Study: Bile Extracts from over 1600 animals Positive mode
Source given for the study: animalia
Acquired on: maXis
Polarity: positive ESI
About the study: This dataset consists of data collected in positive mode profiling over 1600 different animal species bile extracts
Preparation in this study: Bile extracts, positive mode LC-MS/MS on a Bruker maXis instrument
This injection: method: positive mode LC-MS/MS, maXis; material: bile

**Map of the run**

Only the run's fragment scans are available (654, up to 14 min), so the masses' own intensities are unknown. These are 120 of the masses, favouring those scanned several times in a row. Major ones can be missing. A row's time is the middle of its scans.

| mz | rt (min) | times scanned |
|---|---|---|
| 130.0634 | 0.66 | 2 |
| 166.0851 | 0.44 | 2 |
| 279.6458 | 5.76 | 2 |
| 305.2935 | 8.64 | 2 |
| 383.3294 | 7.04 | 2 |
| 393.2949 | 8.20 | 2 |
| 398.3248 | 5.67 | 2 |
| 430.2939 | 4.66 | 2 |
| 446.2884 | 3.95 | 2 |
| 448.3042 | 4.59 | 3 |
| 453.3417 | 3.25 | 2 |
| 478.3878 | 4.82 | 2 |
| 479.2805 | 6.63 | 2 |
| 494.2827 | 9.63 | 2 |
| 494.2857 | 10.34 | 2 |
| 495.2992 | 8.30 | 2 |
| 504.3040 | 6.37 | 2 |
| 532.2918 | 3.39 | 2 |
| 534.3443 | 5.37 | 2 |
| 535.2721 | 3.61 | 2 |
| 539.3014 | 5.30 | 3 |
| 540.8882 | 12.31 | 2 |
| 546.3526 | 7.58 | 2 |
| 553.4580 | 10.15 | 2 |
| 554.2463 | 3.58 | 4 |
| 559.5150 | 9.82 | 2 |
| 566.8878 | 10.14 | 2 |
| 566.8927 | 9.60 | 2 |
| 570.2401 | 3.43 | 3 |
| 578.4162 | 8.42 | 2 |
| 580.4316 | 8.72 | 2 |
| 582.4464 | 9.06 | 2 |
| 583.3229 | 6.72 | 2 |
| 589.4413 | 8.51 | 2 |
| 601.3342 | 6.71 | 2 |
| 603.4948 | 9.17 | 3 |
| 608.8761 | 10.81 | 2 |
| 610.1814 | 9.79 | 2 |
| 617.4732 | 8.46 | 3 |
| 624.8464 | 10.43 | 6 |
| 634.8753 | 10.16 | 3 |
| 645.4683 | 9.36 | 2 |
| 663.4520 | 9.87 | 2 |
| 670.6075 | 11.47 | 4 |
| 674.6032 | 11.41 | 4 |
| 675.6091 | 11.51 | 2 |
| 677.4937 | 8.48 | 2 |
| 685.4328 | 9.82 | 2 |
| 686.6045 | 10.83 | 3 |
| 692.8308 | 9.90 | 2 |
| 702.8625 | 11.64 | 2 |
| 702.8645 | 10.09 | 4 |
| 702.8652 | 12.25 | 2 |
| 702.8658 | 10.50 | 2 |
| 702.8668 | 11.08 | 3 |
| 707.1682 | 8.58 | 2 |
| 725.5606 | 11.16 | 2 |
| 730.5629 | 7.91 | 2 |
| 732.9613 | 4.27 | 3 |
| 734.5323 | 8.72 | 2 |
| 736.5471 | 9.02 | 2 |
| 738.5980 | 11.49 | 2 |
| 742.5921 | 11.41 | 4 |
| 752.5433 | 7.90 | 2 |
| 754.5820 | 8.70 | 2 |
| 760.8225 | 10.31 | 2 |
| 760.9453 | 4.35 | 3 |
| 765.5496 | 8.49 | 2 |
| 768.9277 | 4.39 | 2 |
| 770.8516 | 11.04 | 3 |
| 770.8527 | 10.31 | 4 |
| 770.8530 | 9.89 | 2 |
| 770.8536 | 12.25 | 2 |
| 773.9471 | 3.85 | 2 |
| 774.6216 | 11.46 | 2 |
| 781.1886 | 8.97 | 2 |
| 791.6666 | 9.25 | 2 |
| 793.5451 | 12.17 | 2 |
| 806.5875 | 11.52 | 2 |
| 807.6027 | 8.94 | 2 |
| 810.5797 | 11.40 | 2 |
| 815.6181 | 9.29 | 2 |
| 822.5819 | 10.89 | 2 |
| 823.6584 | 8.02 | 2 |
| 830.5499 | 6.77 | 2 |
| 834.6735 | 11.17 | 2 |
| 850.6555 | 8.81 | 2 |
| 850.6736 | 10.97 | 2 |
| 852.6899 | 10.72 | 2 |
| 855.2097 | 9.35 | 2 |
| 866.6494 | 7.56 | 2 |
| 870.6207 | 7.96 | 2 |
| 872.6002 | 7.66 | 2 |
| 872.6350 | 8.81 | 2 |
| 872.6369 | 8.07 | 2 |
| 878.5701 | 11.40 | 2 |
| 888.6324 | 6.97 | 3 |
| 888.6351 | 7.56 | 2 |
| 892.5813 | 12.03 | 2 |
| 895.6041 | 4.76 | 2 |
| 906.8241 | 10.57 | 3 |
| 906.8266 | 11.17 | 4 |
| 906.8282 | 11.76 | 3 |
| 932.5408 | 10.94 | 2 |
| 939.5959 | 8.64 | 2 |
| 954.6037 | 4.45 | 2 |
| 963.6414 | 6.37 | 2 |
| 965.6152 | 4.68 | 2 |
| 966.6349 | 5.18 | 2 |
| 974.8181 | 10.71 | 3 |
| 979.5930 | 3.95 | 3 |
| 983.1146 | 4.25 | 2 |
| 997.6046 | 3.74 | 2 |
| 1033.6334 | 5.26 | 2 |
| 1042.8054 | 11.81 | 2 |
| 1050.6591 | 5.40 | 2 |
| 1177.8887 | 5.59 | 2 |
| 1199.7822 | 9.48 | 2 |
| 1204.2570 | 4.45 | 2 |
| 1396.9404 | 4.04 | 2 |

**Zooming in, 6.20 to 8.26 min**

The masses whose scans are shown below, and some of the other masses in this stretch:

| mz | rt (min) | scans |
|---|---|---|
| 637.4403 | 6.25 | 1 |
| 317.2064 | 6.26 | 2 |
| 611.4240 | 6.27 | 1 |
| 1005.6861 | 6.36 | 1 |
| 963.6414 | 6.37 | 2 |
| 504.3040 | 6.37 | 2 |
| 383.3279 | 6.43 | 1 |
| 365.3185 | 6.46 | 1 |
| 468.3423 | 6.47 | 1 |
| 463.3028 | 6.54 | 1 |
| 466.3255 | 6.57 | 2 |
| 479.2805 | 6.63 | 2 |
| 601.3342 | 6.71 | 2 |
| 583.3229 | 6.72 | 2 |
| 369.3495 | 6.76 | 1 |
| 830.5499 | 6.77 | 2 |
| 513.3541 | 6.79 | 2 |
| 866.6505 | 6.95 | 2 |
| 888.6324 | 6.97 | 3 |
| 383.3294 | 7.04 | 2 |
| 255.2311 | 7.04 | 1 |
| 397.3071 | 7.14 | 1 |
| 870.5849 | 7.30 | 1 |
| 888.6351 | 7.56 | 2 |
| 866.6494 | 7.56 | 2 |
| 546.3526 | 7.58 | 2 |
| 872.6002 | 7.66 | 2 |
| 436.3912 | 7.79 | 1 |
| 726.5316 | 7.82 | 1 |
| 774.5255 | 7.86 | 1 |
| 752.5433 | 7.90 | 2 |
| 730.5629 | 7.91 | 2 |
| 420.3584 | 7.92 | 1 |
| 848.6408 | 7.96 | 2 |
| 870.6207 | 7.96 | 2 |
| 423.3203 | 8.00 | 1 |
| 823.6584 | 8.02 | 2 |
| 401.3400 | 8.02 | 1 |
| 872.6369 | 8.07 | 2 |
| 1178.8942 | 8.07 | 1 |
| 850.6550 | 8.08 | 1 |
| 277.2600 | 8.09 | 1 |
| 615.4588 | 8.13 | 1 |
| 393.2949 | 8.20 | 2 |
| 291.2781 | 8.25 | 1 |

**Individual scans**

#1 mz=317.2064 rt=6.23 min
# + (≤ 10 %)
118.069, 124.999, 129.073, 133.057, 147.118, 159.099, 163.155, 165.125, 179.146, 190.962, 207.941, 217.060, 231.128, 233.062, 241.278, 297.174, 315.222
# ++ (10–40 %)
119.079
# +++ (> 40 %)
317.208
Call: Ion formula probably C18H30NaO3+. Another ion of the same compound would help confirm this.

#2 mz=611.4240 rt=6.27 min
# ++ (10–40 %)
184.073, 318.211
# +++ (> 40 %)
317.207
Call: Ion formula probably C36H60NaO6+.
Peak assignments: 317.207 C18H30NaO3+

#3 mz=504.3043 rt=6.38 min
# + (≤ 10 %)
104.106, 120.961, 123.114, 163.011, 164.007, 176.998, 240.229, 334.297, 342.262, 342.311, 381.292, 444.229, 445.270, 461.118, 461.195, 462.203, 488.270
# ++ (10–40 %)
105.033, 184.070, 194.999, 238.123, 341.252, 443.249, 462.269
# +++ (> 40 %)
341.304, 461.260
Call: A weak lead: LPE 18:0, C23H48NO7P, [M+Na]+.
Peak assignments: 104.106 C5H14NO+ | 105.033 C7H5O+ | 164.007 C2H8NNaO4P+ | 341.304 C21H41O3+ | 342.262 C19H36NO4+ | 443.249 C21H41NaO6P+ (loss of C2H7NO) | 445.270 C23H42O6P+ | 461.260 C21H43NaO7P+ (loss of C2H5N) | 488.270 C22H44NNaO7P+ (loss of CH4)

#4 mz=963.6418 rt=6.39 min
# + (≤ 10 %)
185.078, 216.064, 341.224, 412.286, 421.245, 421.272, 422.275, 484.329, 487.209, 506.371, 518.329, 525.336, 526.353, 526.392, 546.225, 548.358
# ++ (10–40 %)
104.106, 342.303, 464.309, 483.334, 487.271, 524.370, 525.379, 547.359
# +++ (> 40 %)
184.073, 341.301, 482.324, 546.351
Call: Ion formula probably C46H97N2O14P2+.
Peak assignments: 104.106 C5H14NO+ | 184.073 C5H15NO4P+ | 216.064 C12H10NO3+ | 464.309 C23H47NO6P+ | 506.371 C30H53NO3P+

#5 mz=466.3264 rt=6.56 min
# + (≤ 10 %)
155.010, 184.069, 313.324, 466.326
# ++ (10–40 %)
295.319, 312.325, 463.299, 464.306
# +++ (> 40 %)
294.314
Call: Composition C23H49NO6P+; not identified further. A better scan would help confirm this.
Peak assignments: 155.010 C3H8O5P+ | 294.314 C20H40N+ | 312.325 C20H42NO+ | 466.326 C23H49NO6P+ (precursor)

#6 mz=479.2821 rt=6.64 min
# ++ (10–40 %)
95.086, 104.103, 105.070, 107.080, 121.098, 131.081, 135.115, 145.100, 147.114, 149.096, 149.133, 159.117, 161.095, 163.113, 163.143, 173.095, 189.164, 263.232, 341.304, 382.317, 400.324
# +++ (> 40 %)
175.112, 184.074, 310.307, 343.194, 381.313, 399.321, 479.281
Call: By mass alone: 163.143 C7H19N2O2+, 149.096 C10H13O+, 145.100 C11H13+, 135.115 C10H15+, 131.081 C5H11N2O2+, 107.080 C3H11N2O2+, 95.086 C7H11+.

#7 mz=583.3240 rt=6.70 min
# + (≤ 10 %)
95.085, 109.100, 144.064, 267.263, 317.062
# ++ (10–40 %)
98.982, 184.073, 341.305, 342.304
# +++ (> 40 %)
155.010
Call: Likely the lipid LPI 18:0 (C27H53O12P, [M+H-H2O]+). A better scan would help confirm this.
Peak assignments: 95.085 C7H11+ | 109.100 C8H13+ | 155.010 C3H8O5P+ | 317.062 C9H18O10P+

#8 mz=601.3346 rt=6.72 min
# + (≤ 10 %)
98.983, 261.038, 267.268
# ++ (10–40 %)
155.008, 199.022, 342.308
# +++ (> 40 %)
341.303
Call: Likely the lipid LPI 18:0 (C27H53O12P, [M+H]+).
Peak assignments: 98.983 H4O4P+ | 199.022 C8H7O6+ | 261.038 C13H9O6+ | 267.268 C18H35O+ | 341.303 C21H41O3+

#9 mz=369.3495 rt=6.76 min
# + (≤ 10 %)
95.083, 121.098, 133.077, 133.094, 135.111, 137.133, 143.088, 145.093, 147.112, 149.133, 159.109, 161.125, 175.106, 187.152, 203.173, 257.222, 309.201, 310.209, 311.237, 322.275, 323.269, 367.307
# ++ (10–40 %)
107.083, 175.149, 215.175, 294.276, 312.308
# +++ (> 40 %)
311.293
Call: Composition C27H45+; not identified further. A better scan would help confirm this. Much of the strong signal is not assigned to this ion.

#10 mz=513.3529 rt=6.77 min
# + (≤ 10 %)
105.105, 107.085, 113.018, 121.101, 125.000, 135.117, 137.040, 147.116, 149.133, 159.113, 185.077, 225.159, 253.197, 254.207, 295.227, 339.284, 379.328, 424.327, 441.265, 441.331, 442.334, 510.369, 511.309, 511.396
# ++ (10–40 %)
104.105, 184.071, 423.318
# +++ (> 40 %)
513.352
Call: By mass alone: 147.116 C11H15+, 121.101 C9H13+, 107.085 C8H11+.

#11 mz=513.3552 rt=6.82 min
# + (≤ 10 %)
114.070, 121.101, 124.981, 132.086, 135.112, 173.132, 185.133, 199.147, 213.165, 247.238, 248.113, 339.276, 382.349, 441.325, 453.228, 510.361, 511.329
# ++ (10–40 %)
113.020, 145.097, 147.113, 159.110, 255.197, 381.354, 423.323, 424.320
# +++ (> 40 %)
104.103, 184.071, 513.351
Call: By mass alone: 173.132 C13H17+, 135.112 C5H15N2O2+, 121.101 C9H13+.

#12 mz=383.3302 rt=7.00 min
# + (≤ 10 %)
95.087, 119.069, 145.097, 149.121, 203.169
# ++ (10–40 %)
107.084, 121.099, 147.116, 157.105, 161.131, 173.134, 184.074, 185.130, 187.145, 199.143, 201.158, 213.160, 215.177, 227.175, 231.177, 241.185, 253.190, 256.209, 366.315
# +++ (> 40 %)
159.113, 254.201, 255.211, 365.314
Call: Composition C27H43O+; not identified further. A better scan would help confirm this. Much of the strong signal is not assigned to this ion.

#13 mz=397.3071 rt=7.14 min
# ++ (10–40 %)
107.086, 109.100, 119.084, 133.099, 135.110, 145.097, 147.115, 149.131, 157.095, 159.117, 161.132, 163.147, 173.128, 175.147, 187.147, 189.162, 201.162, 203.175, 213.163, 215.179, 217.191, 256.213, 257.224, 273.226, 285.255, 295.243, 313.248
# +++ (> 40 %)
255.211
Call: Ion formula probably C27H41O2+.
Peak assignments: 107.086 C8H11+ | 109.100 C8H13+ | 149.131 C11H17+ | 161.132 C12H17+ | 163.147 C12H19+ | 175.147 C13H19+ | 187.147 C14H19+ | 189.162 C14H21+ | 213.163 C16H21+ | 215.179 C16H23+ | 255.211 C19H27+ | 257.224 C19H29+ | 285.255 C21H33+

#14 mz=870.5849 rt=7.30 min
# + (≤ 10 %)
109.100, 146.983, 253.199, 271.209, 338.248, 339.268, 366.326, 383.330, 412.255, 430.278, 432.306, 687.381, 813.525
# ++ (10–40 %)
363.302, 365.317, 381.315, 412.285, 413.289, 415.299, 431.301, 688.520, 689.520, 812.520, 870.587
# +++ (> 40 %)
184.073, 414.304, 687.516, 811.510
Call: Neutral losses: C3H9N to 811.510. By mass alone: 109.100 C8H13+.

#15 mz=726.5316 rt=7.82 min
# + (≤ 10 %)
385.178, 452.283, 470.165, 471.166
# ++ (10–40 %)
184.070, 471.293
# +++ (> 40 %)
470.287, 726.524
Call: Ion formula probably C41H75NO7P+. What was isolated is the M+2 isotope of that ion.

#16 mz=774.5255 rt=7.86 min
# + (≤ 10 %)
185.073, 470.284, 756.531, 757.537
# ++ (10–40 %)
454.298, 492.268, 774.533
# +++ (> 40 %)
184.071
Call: Likely the lipid PS 35:2 (C41H76NO10P, [M+H]+).
Peak assignments: 184.071 C5H15NO4P+ | 470.284 C21H45NO8P+ | 492.268 C23H43NO8P+ | 774.533 C41H77NO10P+ (precursor)

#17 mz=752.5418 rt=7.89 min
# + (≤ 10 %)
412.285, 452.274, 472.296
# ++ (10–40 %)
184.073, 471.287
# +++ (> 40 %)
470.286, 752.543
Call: Ion C44H75NNaO7+, likely [M+Na]+ of C44H75NO7; structure open.
Structure candidates for C44H75NO7 [M+Na]+, most likely first: CCCCCCCCC=CCCCCCCCC(=O)OC1CCC2(C)C(C1)CC(O)C1C2CC(O)C2(C)C(C(C)CCC(=O)NCC(=O)O)CCC12 (in silico): 0.14 | CCCCCCCCC=CCCCCCCCC(=O)OC1CC2CC(O)CCC2(C)C2CC(O)C3(C)C(C(C)CCC(=O)NCC(=O)O)CCC3C12 (in silico): 0.05 | other: 0.81
Peak assignments: 452.274 C26H39NNaO4+ | 752.543 C44H75NNaO7+ (precursor)

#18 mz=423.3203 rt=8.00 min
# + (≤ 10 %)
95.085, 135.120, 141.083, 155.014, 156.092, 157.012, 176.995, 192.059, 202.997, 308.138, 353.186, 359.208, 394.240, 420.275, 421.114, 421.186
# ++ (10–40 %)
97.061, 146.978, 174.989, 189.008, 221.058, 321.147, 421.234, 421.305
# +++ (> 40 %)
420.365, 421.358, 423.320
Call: Ion formula probably C27H44NaO2+. Another ion of the same compound would help confirm this.

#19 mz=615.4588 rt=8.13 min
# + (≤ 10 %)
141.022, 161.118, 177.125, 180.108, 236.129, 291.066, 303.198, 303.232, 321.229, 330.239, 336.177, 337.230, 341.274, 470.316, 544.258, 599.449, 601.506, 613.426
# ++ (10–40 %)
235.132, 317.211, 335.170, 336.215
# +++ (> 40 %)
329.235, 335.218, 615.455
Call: Ion C36H64NaO6+, likely [M+Na]+ of C36H64O6; structure open. Class: Fatty Acyls. A better scan would help confirm this.
Peak assignments: 177.125 C10H18NaO+ | 235.132 C14H19O3+ | 317.211 C20H29O3+ | 615.455 C36H64NaO6+ (precursor)

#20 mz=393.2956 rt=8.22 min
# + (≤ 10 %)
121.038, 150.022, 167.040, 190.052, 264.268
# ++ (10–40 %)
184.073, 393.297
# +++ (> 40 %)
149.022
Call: Ion formula probably C22H42NaO4+. A better scan would help confirm this.

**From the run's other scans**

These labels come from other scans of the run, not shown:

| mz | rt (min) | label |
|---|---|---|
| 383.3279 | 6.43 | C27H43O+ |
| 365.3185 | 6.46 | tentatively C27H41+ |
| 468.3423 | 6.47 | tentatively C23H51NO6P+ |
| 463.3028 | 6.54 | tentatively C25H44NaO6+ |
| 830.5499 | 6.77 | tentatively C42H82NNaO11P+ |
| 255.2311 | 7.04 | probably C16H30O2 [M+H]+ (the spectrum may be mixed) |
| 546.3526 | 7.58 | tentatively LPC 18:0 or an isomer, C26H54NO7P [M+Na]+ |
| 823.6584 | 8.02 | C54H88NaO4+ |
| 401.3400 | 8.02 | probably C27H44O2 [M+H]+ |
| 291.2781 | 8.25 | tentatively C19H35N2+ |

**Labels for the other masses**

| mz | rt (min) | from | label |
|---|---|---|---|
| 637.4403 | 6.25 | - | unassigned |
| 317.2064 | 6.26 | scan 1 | tentatively C18H30NaO3+ |
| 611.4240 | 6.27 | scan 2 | tentatively C36H60NaO6+ |
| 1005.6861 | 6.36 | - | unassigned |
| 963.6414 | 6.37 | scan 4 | tentatively C46H97N2O14P2+ |
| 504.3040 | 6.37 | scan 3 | tentatively LPE 18:0, C23H48NO7P [M+Na]+ |
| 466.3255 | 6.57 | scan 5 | probably C23H49NO6P+ |
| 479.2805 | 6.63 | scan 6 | unassigned |
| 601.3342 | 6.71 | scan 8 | likely LPI 18:0, C27H53O12P [M+H]+ |
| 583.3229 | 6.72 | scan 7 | likely LPI 18:0, C27H53O12P [M+H-H2O]+ |
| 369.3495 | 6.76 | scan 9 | probably C27H45+ (the spectrum may be mixed) |
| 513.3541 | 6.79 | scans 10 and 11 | unassigned |
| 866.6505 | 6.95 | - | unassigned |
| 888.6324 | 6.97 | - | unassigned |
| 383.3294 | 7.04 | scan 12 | probably C27H43O+ (the spectrum may be mixed) |
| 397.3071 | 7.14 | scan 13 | tentatively C27H41O2+ |
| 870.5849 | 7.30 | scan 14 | unassigned |
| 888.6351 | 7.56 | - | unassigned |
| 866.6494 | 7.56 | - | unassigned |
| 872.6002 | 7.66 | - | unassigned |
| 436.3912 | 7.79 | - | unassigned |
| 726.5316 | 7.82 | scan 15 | perhaps an isotope peak of C41H75NO7P+ |
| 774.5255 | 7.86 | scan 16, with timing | likely PS 35:2, C41H76NO10P [M+H]+, though it may just be [M+2Na-H]+ of the molecule that gives 752.5433 (C44H75NO7) |
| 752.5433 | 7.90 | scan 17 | probably C44H75NO7 [M+Na]+ |
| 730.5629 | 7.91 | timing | probably [M+H]+ of the molecule that gives 752.5433 (C44H75NO7) |
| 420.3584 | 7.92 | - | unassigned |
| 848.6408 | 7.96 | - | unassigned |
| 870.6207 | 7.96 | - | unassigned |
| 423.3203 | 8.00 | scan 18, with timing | probably [M+Na]+ of the molecule that gives 401.3400 (C27H44O2) |
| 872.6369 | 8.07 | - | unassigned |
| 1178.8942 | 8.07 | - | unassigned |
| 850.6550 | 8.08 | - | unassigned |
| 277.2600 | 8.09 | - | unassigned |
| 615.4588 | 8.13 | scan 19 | probably C36H64O6 [M+Na]+ |
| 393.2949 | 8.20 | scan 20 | tentatively C22H42NaO4+ |

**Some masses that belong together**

- At 7.90 min, 2 masses probably come from one molecule, C44H75NO7: 752.5433 [M+Na]+ and 730.5629 [M+H]+.
- At 8.02 min, 2 masses probably come from one molecule, C27H44O2: 401.3400 [M+H]+ and 423.3203 [M+Na]+.